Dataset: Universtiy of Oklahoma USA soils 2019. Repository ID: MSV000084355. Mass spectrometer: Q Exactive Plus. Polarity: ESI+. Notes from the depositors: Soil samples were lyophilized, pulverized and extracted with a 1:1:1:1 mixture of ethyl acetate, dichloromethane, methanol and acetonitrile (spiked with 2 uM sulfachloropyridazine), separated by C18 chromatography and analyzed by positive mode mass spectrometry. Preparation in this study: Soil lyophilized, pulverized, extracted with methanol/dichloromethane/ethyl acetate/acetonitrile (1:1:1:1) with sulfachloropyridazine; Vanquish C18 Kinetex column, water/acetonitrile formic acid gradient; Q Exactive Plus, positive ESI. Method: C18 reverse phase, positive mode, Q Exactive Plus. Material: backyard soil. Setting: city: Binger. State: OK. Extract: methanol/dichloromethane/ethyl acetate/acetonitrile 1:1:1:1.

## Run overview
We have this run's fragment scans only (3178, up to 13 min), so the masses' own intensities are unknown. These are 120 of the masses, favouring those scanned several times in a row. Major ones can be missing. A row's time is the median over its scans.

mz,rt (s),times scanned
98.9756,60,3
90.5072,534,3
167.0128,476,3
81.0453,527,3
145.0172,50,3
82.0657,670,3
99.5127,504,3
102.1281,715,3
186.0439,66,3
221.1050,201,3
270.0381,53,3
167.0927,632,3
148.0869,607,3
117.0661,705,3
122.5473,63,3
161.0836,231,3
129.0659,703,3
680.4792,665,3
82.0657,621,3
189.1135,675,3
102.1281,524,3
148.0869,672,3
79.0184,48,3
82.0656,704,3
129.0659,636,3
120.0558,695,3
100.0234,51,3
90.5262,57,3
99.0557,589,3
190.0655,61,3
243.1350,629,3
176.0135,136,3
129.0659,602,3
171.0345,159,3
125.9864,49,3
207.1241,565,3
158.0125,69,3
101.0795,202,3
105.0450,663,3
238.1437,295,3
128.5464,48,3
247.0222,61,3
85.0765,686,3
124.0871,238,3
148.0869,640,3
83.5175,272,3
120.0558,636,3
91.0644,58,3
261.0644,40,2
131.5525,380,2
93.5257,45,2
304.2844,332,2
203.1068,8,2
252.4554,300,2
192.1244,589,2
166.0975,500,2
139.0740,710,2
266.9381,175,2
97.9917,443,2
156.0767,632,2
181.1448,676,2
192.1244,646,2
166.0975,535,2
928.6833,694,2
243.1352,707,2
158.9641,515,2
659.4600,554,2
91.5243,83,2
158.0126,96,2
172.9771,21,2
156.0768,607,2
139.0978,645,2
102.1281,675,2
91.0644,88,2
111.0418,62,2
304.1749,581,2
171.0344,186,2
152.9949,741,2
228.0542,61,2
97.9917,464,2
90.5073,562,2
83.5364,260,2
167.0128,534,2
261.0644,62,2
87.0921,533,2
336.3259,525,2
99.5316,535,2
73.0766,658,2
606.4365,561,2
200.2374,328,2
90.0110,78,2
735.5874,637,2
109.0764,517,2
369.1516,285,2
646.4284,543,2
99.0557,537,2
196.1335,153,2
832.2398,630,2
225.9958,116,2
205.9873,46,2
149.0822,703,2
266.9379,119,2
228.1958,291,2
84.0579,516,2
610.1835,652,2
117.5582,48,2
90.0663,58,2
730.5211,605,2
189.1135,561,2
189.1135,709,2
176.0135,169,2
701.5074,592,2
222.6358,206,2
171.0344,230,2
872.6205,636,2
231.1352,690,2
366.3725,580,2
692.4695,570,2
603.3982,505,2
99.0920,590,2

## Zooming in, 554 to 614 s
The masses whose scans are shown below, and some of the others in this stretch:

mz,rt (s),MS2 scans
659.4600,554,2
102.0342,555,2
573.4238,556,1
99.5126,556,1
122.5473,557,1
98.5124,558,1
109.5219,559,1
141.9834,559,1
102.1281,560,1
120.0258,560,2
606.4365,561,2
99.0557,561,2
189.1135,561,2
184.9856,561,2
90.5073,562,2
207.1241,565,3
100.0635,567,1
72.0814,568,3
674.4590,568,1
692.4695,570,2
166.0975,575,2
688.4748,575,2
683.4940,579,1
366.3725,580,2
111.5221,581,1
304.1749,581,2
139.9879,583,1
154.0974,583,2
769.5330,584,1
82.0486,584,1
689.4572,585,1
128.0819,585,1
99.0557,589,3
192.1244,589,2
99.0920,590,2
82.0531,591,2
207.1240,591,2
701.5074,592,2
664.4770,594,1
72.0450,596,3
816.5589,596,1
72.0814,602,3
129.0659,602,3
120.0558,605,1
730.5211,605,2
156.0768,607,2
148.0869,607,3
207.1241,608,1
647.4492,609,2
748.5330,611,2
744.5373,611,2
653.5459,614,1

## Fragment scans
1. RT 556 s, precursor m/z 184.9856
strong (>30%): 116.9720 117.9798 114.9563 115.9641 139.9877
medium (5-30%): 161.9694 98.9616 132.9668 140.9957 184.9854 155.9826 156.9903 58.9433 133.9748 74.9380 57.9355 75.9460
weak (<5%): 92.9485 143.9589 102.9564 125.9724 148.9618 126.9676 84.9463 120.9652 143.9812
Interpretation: Reads as inorganic or metal-containing ion. Estimated probability 0.80.

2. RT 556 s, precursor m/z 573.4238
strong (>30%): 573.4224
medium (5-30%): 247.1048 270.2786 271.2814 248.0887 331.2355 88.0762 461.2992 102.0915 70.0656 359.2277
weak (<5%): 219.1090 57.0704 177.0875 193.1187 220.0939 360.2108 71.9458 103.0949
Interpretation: Ion formula probably C32H58N2NaO5+. This ion alone may not settle the call. Estimated probability 0.71.
Peak formulas, by exact mass:
- 57.0704 C4H9+
- 70.0656 C4H8N+
- 88.0762 C4H10NO+
- 102.0915 C5H12NO+
- 177.0875 C6H13N2O4+
- 193.1187 C7H17N2O4+
- 220.0939 C10H15NNaO3+
- 247.1048 C11H16N2NaO3+
- 248.0887 C11H15NNaO4+
- 270.2786 C17H36NO+
- 331.2355 C18H32N2NaO2+
- 461.2992 C24H42N2NaO5+ (C8H16 lost)
- 573.4224 C32H58N2NaO5+ (precursor)

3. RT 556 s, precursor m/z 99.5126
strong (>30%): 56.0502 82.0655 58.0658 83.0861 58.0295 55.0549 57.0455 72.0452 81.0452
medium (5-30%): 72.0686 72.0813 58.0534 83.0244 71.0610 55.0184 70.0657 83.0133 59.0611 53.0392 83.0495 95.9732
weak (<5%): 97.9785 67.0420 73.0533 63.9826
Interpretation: No formula scored well. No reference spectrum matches.

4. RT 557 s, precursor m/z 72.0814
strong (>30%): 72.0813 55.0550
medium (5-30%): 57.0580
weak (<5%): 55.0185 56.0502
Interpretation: Ion formula probably C4H10N+. Estimated probability 0.87.
Peak formulas, by exact mass:
- 55.0550 C4H7+ (NH3 lost)
- 72.0813 C4H10N+ (precursor)

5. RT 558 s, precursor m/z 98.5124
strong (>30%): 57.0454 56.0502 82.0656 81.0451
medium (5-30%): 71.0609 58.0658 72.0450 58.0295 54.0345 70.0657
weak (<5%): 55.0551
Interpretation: No formula scored well. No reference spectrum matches.

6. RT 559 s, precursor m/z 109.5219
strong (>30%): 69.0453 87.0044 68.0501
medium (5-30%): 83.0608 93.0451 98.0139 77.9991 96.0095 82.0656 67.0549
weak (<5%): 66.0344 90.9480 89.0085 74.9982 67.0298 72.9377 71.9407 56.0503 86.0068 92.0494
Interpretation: No formula scored well. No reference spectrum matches.

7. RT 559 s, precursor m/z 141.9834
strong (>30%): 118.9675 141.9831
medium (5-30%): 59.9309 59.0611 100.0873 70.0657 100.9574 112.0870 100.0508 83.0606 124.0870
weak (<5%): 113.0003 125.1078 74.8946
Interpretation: No formula scored well. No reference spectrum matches.

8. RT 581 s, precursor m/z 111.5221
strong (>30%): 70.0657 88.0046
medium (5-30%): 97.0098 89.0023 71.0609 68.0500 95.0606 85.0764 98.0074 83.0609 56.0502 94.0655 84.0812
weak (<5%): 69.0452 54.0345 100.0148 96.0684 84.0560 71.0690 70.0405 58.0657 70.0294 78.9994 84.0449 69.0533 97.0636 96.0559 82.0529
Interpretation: No formula scored well. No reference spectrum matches.

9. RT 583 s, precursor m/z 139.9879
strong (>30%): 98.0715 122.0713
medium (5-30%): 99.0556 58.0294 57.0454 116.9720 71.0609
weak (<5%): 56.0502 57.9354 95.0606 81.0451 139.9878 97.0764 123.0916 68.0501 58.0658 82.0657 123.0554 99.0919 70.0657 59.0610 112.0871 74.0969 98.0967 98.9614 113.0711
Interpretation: No formula scored well. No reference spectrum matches.

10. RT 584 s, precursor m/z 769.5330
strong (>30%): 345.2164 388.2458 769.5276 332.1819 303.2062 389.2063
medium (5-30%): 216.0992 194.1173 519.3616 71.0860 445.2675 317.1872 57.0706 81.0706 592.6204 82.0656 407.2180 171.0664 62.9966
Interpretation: Small ions: 82.0656 C5H8N+, 81.0706 C6H9+, 71.0860 C5H11+, 57.0706 C4H9+. No formula scored well. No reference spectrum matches.

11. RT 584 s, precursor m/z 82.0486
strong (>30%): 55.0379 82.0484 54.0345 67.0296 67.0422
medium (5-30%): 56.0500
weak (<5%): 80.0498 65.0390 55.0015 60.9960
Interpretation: Neutral losses: HCN to 55.0379. No formula scored well. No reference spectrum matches.

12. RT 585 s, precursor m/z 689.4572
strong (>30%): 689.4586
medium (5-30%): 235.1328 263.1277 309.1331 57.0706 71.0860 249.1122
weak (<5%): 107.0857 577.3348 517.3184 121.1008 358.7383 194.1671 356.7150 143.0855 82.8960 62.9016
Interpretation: Small ions: 143.0855 C11H11+, 121.1008 C9H13+, 107.0857 C8H11+, 71.0860 C5H11+, 57.0706 C4H9+. No formula scored well. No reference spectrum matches.

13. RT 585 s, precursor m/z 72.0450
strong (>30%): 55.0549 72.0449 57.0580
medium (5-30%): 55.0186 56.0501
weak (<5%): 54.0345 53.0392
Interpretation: The ion is C3H6NO+. This scan alone may not settle the call.

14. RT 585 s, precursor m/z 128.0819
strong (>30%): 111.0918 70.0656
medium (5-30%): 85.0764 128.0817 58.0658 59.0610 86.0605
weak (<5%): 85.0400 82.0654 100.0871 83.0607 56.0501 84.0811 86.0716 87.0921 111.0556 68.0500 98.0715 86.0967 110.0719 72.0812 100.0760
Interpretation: Ion formula probably C5H10N3O+. Much of the strong signal is not assigned to this ion.

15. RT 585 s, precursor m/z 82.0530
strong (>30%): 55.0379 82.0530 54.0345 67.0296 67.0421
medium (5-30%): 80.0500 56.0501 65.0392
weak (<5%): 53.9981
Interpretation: Small ions: 67.0296 C3H3N2+, 54.0345 C3H4N+. No formula scored well. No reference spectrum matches.

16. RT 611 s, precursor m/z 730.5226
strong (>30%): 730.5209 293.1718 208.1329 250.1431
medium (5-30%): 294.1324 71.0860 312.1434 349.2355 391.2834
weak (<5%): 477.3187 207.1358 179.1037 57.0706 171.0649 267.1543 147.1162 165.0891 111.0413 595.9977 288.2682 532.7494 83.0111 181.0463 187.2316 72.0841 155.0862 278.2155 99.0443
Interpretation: Small ions: 71.0860 C5H11+, 57.0706 C4H9+. No formula scored well. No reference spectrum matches.

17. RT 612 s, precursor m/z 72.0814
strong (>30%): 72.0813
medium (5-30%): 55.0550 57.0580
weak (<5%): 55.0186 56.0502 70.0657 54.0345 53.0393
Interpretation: C4H10N+; most likely C4H9N as [M+H]+. No structure assigned. Estimated probability 0.90.
Peak formulas, by exact mass:
- 55.0550 C4H7+ (NH3 lost)
- 56.0502 C3H6N+ (CH4 lost)
- 72.0813 C4H10N+ (precursor)
Chance of each structure:
- Pyrrolidine, C1CCNC1 as [M+H]+ 0.42
- 1-amino-2-methylpropan-2-ol, CC(C)(O)CN as [M+H-H2O]+ 0.05
- other 0.53

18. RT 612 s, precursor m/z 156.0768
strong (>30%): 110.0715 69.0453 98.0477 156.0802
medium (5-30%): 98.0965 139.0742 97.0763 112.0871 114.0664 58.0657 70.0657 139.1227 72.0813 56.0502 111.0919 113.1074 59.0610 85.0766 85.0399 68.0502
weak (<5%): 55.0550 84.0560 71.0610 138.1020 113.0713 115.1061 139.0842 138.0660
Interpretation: C6H10N3O2+; most likely C6H9N3O2 as [M+H]+. No structure assigned. Estimated probability 0.82.
Peak formulas, by exact mass:
- 56.0502 C3H6N+ (C3H4N2O2 lost)
- 58.0657 C3H8N+ (C3H2N2O2 lost)
- 59.0610 C2H7N2+ (C4H3NO2 lost)
- 68.0502 C4H6N+ (C2H4N2O2 lost)
- 69.0453 C3H5N2+ (C3H5NO2 lost)
- 70.0657 C4H8N+ (C2H2N2O2 lost)
- 72.0813 C4H10N+ (C2N2O2 lost)
- 85.0399 C3H5N2O+ (C3H5NO lost)
- 85.0766 C4H9N2+ (C2HNO2 lost)
- 97.0763 C5H9N2+ (CHNO2 lost)
- 110.0715 C5H8N3+ (CH2O2 lost)
- 112.0871 C5H10N3+ (CO2 lost)
- 114.0664 C4H8N3O+ (C2H2O lost)
- 139.0742 C6H9N3O+•
Chance of each structure for C6H9N3O2 [M+H]+:
- histidine, NC(Cc1c[nH]cn1)C(=O)O 0.43
- other 0.57

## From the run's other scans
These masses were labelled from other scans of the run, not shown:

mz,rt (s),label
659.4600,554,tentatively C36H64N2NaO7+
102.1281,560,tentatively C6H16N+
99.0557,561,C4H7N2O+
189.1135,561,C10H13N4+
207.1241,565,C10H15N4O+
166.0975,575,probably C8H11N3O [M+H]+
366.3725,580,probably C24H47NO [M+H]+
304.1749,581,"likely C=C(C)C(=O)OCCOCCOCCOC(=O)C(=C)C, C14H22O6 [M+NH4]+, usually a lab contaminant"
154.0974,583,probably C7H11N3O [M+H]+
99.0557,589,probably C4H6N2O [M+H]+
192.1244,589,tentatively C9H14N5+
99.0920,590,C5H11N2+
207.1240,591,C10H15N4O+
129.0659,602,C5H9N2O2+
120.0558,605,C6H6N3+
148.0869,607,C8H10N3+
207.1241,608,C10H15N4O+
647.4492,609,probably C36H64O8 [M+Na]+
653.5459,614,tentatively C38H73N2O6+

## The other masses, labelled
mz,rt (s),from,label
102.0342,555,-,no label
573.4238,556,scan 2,tentatively C32H58N2NaO5+
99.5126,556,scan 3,no label
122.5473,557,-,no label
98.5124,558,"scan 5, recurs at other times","no label (perhaps background, or a peak's tail)"
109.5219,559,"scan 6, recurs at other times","no label (perhaps background, or a peak's tail)"
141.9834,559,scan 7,no label
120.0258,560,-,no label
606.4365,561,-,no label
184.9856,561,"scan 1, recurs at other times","probably an inorganic or metal-containing ion (perhaps background, or a peak's tail)"
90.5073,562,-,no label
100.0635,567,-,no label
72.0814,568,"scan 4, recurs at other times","tentatively C4H10N+ (perhaps background, or a peak's tail)"
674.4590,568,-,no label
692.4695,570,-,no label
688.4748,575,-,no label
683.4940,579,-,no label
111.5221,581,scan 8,no label
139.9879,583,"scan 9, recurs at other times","no label (perhaps background, or a peak's tail)"
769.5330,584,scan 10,no label
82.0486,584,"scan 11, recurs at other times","no label (perhaps background, or a peak's tail)"
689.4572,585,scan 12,no label
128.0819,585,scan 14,tentatively C5H10N3O+ (the spectrum may be mixed)
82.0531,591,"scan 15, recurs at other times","no label (perhaps background, or a peak's tail)"
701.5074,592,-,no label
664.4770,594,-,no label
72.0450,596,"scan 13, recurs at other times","probably C3H6NO+ (perhaps background, or a peak's tail)"
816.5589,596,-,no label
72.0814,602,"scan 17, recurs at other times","probably C4H9N [M+H]+ (perhaps background, or a peak's tail)"
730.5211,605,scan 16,no label
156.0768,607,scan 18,probably C6H9N3O2 [M+H]+
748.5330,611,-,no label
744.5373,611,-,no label